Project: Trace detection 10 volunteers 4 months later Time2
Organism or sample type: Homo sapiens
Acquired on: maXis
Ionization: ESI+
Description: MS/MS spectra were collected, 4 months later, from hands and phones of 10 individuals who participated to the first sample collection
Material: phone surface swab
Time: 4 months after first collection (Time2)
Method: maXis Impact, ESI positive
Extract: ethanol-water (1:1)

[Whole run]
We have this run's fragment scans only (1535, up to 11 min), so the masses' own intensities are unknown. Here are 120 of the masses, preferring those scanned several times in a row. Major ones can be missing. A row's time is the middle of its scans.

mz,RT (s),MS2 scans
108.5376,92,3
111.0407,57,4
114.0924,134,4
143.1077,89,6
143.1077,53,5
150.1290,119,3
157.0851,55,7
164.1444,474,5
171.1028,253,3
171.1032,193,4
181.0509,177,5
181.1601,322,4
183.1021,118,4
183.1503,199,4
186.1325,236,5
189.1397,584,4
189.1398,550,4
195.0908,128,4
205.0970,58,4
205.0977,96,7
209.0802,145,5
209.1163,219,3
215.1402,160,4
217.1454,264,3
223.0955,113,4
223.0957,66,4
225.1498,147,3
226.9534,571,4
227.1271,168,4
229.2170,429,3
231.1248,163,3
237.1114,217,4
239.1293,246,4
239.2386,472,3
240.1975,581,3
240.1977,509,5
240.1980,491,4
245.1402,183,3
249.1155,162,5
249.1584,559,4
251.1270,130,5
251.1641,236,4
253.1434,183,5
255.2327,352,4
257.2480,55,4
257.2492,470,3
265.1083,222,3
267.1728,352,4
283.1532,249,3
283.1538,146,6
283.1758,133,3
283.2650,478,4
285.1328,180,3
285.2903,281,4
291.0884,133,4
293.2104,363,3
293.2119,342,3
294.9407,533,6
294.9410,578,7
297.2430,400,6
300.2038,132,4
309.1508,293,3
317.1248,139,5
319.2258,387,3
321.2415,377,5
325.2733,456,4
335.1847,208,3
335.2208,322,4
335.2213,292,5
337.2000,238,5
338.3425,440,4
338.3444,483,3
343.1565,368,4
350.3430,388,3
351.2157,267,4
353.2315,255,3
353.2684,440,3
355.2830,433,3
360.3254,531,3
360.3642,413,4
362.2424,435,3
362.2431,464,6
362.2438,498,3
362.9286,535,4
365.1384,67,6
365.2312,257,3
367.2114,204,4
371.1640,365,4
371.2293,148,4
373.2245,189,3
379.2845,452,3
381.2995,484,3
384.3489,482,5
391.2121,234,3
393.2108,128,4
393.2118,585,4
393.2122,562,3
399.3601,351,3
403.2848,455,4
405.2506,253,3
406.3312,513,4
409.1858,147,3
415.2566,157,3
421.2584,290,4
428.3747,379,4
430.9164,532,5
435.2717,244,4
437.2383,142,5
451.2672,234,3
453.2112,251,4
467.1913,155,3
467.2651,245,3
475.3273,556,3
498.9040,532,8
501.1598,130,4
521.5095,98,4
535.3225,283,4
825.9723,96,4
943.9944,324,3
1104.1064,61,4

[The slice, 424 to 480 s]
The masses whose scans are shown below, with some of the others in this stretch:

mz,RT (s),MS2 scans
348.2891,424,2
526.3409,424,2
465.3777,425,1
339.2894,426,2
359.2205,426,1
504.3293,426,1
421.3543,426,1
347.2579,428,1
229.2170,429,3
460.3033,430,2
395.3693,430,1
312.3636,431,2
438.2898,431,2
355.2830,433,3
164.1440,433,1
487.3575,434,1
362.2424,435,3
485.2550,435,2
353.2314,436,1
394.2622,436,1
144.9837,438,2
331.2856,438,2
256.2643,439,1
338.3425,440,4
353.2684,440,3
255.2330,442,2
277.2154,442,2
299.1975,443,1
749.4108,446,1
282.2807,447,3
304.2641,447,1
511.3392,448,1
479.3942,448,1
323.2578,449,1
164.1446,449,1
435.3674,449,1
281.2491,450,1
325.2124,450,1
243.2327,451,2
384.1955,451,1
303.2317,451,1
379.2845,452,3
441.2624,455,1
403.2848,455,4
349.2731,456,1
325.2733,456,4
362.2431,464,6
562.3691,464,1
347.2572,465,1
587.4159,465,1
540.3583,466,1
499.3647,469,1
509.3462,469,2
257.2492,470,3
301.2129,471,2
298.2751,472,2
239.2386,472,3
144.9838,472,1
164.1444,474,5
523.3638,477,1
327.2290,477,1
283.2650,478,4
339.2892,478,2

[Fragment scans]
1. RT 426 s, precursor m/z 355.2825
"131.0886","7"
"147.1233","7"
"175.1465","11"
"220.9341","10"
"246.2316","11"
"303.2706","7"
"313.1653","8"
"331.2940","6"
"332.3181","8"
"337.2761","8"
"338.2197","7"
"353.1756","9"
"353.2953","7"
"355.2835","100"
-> The ion is C21H39O4+. This scan alone may not settle the call.

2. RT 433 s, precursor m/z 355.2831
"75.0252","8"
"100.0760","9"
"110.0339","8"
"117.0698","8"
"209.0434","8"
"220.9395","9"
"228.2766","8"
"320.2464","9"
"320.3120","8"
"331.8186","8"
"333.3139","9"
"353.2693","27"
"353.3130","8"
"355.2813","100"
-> Best ion formula, uncertain: C21H39O4+. This scan alone may not settle the call.

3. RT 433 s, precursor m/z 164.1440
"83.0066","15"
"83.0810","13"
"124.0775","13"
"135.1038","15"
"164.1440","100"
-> Best ion formula, uncertain: C11H18N+.

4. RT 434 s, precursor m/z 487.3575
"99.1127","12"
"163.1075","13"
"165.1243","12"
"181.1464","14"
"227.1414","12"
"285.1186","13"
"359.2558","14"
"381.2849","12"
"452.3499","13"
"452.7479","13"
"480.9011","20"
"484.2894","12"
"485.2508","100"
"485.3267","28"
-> Best ion formula, uncertain: C25H52NaO7+. Another ion of the same compound would help confirm this. Some main peaks are unassigned, so the spectrum may be mixed.

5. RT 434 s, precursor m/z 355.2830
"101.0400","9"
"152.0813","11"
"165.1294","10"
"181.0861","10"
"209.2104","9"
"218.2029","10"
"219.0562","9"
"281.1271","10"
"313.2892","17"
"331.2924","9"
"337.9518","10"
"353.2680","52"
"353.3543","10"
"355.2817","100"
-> Best ion formula, uncertain: C21H39O4+. This scan alone may not settle the call.

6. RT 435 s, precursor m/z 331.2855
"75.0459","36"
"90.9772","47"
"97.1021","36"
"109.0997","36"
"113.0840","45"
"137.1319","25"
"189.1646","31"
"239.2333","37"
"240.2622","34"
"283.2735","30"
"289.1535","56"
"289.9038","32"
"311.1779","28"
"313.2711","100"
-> Best ion formula, uncertain: C19H39O4+. Some main peaks are unassigned, so the spectrum may be mixed.

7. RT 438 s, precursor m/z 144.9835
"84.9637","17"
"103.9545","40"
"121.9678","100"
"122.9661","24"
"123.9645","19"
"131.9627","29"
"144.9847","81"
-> Best ion formula, uncertain: C5H2N2NaS+. This scan alone may not settle the call. Some main peaks are unassigned, so the spectrum may be mixed.

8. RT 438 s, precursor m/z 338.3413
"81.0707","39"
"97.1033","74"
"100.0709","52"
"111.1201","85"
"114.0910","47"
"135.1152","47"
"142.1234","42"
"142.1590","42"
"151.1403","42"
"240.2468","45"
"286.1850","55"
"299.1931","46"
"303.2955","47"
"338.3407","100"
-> Best ion formula, uncertain: C22H44NO+. This scan alone may not settle the call. Some main peaks are unassigned, so the spectrum may be mixed.

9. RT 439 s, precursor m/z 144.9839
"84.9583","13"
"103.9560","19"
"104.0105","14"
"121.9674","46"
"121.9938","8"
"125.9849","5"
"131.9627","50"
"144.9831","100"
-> Reads as chromium adduct ion (CrC2H7NO3+). Confidence 0.86.

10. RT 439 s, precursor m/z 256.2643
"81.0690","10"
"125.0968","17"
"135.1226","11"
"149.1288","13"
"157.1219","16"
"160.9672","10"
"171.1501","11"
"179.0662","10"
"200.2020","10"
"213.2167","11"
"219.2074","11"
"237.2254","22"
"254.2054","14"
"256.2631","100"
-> Best ion formula, uncertain: C16H34NO+. This scan alone may not settle the call.

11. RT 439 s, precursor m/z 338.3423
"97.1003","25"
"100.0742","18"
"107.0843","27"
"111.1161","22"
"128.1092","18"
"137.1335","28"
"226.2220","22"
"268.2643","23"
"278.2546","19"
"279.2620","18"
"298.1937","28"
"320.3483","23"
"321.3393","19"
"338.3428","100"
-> Best ion formula, uncertain: C22H44NO+.

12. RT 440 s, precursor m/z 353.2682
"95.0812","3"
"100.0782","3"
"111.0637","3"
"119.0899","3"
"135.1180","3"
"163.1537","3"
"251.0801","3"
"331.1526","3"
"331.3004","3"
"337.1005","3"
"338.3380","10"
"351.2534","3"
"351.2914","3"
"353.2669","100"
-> Best ion formula, uncertain: C19H38NaO4+. Another ion of the same compound would help confirm this.

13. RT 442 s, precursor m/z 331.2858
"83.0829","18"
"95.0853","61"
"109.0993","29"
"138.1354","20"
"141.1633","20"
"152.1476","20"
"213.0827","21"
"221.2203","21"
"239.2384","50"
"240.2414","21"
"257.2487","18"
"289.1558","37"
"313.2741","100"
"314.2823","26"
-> Best ion formula, uncertain: C19H39O4+. Some main peaks are unassigned, so the spectrum may be mixed.

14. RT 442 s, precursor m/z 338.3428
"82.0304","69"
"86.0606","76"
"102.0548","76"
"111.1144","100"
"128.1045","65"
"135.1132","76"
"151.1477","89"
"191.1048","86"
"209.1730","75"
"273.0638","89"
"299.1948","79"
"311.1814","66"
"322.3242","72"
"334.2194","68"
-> Best ion formula, uncertain: C22H44NO+. This scan alone may not settle the call. Some main peaks are unassigned, so the spectrum may be mixed.

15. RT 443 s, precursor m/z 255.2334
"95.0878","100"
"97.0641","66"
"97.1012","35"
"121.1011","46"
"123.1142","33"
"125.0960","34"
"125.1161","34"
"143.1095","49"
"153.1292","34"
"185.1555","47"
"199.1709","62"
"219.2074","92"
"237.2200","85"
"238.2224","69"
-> Best ion formula, uncertain: C16H31O2+. Some main peaks are unassigned, so the spectrum may be mixed.

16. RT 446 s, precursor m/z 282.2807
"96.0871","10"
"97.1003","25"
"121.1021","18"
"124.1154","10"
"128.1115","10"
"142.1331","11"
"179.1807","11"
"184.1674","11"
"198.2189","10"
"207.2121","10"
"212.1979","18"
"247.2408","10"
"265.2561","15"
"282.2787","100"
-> The ion is C18H36NO+.

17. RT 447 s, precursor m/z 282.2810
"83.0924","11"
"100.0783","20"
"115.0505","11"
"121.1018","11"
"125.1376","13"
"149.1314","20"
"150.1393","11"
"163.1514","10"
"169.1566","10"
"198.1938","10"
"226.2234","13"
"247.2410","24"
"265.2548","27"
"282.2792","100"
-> Tentatively the lipid FA 18:1 amide (C18H35NO, [M+H]+).

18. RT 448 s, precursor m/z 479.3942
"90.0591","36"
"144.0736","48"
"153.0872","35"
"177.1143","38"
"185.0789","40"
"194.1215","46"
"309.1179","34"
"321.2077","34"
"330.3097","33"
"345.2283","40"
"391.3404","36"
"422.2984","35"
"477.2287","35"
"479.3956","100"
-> Best ion formula, uncertain: C26H55O7+. This scan alone may not settle the call. Some main peaks are unassigned, so the spectrum may be mixed.

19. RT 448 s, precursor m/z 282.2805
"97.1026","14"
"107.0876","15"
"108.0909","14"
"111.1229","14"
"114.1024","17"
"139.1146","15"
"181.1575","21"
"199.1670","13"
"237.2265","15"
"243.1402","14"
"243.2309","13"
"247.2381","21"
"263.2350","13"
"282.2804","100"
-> Best ion formula, uncertain: C18H36NO+. This scan alone may not settle the call. Some main peaks are unassigned, so the spectrum may be mixed.

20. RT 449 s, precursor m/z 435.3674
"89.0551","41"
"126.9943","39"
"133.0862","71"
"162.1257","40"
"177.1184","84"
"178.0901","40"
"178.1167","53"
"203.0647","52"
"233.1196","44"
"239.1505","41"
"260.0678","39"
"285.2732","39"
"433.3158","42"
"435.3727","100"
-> The ion is C24H51O6+. This scan alone may not settle the call. Some main peaks are unassigned, so the spectrum may be mixed.

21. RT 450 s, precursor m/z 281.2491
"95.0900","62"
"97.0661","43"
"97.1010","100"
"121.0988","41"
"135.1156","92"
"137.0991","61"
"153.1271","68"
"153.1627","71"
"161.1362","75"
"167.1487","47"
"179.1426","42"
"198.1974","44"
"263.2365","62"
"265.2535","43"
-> Best ion formula, uncertain: C18H33O2+. Some main peaks are unassigned, so the spectrum may be mixed.

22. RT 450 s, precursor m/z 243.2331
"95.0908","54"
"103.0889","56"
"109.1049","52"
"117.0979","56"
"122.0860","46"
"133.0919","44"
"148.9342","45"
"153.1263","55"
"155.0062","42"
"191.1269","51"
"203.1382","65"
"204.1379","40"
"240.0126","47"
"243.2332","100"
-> Best ion formula, uncertain: C15H31O2+. This scan alone may not settle the call. Some main peaks are unassigned, so the spectrum may be mixed.

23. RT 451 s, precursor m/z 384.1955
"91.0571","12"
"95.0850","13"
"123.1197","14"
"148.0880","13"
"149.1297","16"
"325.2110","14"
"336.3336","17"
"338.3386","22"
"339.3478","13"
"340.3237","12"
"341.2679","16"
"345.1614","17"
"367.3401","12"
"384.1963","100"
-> Best ion formula, uncertain: C24H27NNaO2+. Another ion of the same compound would help confirm this. Some main peaks are unassigned, so the spectrum may be mixed.

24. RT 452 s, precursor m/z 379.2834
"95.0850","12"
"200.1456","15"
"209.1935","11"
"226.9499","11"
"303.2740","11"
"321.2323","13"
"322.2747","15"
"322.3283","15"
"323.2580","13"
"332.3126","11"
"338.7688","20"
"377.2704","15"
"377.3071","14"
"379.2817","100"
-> Best ion formula, uncertain: C21H40NaO4+. Another ion of the same compound would help confirm this.

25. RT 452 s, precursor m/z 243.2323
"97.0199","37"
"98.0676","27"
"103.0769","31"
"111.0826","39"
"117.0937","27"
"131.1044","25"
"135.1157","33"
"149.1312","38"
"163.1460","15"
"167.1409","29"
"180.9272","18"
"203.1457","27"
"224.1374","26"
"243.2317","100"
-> Best ion formula, uncertain: C15H31O2+. Some main peaks are unassigned, so the spectrum may be mixed.

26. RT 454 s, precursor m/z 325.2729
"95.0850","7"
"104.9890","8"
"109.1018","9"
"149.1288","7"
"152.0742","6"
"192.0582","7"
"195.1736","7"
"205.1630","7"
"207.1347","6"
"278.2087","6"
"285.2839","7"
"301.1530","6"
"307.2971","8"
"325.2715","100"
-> The ion is C18H38NaO3+. Another ion of the same compound would help confirm this.

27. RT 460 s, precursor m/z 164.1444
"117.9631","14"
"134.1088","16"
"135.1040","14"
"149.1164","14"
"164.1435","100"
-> Best ion formula, uncertain: C11H18N+. Confidence 0.54.
Possible structures for C11H17N [M+H]+ (probability):
methanidyl-(3-methyl-4-propan-2-ylphenyl)azanium, [CH2-][NH2+]c1ccc(C(C)C)c(C)c1: 9%
6-ethyl-N,N-dimethylcyclohepta-1,3,6-trien-1-amine, CCC1=CC(N(C)C)=CC=CC1: 4%
2,4,6-triethylpyridine, CCc1cc(CC)nc(CC)c1: 3%
none of these: 84%

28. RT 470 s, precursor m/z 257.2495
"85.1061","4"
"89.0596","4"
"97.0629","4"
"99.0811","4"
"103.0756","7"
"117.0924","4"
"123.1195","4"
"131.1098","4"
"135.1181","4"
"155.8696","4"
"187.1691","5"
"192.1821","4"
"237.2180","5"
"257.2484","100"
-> Best ion formula, uncertain: C16H33O2+.

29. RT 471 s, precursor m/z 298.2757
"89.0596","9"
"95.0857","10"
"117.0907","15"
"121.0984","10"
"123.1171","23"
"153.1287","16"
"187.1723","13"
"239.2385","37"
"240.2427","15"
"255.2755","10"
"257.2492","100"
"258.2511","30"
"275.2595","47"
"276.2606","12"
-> Best ion formula, uncertain: C18H36NO2+. Confidence 0.59.
Fragment ions:
m/z 95.0857 C7H11+
m/z 117.0907 C6H13O2+
m/z 123.1171 C9H15+
m/z 153.1287 C10H17O+
m/z 239.2385 C16H31O+ (C2H5NO lost)
m/z 257.2492 C16H33O2+ (C2H3N lost)

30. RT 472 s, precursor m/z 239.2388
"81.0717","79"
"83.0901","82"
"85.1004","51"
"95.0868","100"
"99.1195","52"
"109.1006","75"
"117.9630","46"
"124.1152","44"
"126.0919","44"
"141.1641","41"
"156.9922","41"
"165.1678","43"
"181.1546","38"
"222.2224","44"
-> Best ion formula, uncertain: C16H31O+. Some main peaks are unassigned, so the spectrum may be mixed.

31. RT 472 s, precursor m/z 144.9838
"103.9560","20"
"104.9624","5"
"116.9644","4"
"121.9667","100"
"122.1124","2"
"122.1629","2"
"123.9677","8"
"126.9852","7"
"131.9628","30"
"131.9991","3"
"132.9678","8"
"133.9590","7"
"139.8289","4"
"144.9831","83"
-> Best ion formula, uncertain: C5H2N2NaS+. This scan alone may not settle the call. Some main peaks are unassigned, so the spectrum may be mixed.

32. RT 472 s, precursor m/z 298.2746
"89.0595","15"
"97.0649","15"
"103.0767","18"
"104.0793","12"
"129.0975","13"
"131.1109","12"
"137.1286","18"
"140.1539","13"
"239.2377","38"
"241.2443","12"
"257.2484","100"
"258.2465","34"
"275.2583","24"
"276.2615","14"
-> Best ion formula, uncertain: C18H36NO2+. Confidence 0.85.
Fragment ions:
m/z 97.0649 C6H9O+
m/z 103.0767 C5H11O2+
m/z 239.2377 C16H31O+ (C2H5NO lost)
m/z 257.2484 C16H33O2+ (C2H3N lost)

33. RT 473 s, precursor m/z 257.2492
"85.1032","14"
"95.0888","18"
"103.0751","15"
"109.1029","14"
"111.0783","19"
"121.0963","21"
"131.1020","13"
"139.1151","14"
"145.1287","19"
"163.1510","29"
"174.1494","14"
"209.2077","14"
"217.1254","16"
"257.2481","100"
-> Best ion formula, uncertain: C16H33O2+.

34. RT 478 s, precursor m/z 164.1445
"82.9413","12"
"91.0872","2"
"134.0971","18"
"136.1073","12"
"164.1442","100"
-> Best ion formula, uncertain: C11H18N+.

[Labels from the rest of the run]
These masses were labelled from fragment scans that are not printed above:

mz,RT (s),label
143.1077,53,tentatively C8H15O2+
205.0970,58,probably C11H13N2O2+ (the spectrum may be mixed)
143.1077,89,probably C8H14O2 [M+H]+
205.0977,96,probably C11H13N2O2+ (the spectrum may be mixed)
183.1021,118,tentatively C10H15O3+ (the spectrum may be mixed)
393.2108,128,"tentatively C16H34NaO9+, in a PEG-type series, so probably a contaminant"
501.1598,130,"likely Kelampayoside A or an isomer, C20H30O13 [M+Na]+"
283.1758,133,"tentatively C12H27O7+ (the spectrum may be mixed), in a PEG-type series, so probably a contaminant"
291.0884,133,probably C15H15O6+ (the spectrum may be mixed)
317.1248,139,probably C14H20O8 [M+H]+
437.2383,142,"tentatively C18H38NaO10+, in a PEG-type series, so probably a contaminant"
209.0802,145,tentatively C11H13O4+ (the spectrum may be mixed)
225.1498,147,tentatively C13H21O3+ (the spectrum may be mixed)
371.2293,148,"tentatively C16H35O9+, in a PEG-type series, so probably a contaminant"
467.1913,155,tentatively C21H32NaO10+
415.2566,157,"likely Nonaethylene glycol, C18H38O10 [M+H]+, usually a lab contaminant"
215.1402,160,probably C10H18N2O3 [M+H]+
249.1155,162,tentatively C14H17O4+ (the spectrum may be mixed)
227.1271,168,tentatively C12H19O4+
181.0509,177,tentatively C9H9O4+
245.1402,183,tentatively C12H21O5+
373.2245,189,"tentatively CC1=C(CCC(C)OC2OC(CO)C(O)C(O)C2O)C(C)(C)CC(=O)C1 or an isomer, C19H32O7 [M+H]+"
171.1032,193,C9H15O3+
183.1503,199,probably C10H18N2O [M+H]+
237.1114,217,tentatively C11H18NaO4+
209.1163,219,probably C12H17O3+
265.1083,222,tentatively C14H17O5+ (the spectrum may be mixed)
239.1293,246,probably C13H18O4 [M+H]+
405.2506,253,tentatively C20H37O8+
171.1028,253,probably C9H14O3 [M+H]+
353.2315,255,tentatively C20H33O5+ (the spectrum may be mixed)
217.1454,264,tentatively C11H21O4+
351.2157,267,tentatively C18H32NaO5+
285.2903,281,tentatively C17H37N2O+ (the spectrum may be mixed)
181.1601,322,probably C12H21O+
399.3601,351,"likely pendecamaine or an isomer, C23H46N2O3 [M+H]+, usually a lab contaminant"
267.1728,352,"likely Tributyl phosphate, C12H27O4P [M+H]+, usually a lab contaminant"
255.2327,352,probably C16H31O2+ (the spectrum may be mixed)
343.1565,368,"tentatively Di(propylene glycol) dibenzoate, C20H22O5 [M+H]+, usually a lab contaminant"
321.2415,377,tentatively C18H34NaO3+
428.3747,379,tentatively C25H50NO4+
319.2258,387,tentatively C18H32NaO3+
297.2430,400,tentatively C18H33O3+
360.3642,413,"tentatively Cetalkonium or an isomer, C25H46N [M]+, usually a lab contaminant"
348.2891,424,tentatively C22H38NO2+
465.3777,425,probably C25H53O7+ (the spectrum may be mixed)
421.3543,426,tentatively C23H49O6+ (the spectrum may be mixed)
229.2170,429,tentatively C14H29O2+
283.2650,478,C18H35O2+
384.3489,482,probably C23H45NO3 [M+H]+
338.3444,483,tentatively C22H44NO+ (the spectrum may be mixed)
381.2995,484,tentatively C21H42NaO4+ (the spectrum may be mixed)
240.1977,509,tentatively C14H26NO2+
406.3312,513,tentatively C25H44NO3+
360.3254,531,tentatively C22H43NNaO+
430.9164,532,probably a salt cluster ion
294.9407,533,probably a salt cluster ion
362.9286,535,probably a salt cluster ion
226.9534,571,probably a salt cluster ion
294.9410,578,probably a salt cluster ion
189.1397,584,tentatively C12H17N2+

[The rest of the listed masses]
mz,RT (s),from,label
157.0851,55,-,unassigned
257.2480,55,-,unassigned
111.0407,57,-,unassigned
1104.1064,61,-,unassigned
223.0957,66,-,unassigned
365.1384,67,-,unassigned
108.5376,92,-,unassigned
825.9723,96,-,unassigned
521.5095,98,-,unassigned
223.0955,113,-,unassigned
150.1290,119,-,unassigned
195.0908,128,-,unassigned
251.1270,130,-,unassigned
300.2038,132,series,"probably an ethoxylated polymer, one of a series 44.026 Da apart in neutral mass"
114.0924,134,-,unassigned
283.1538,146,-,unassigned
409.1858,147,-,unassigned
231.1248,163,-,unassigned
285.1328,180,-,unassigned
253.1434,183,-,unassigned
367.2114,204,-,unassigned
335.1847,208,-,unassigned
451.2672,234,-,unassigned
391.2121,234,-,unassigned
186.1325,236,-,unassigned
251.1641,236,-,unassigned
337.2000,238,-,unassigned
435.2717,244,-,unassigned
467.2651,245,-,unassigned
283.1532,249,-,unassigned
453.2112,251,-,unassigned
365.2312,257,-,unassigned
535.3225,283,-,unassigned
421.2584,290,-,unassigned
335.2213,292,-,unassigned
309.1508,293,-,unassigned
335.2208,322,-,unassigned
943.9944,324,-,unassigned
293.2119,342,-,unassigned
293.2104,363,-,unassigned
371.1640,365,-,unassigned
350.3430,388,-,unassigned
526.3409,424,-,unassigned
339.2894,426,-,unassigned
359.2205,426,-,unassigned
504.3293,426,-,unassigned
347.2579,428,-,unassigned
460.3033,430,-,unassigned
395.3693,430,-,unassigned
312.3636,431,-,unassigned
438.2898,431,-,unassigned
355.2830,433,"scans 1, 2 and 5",probably C21H39O4+
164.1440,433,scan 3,tentatively C11H18N+
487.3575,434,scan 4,tentatively C25H52NaO7+ (the spectrum may be mixed)
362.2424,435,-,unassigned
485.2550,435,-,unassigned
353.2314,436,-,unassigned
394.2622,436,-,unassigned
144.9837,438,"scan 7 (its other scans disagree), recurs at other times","tentatively C5H2N2NaS+ (the spectrum may be mixed) (perhaps background, or a peak's tail)"
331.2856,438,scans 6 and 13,tentatively C19H39O4+ (the spectrum may be mixed)
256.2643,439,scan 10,tentatively C16H34NO+
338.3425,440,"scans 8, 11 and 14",tentatively C22H44NO+ (the spectrum may be mixed)
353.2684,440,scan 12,tentatively C19H38NaO4+
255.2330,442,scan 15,tentatively C16H31O2+ (the spectrum may be mixed)
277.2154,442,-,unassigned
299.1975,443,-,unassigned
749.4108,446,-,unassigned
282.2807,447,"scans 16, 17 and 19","tentatively FA 18:1 amide, C18H35NO [M+H]+, usually a lab contaminant"
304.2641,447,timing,"probably [M+Na]+ of the molecule that gives 282.2807 (tentatively FA 18:1 amide), usually a lab contaminant"
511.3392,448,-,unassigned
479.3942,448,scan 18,tentatively C26H55O7+ (the spectrum may be mixed)
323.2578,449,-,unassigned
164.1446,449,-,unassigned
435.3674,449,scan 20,probably C24H51O6+ (the spectrum may be mixed)
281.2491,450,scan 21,tentatively C18H33O2+ (the spectrum may be mixed)
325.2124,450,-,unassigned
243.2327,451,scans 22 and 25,tentatively C15H31O2+ (the spectrum may be mixed)
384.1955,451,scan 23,tentatively C24H27NNaO2+ (the spectrum may be mixed)
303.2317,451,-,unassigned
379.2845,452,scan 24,tentatively C21H40NaO4+
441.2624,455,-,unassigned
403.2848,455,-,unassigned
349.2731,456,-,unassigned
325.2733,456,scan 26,probably C18H38NaO3+
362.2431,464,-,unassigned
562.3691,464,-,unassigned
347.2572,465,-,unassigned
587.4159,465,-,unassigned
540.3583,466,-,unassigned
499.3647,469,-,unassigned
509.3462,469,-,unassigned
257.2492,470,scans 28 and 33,tentatively C16H33O2+
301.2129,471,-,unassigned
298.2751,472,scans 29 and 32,tentatively C18H36NO2+
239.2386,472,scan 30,tentatively C16H31O+ (the spectrum may be mixed)
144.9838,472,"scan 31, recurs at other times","tentatively C5H2N2NaS+ (the spectrum may be mixed) (perhaps background, or a peak's tail)"
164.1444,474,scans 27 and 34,tentatively C11H18N+
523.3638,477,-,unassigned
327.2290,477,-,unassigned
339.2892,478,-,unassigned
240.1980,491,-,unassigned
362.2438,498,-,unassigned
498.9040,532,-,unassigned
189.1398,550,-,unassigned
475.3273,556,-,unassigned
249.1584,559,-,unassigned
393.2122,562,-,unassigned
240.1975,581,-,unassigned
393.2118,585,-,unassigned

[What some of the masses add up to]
- At 447 s, 2 masses probably come from one molecule, tentatively FA 18:1 amide (C18H35NO), usually a lab contaminant: 282.2807 [M+H]+ and 304.2641 [M+Na]+.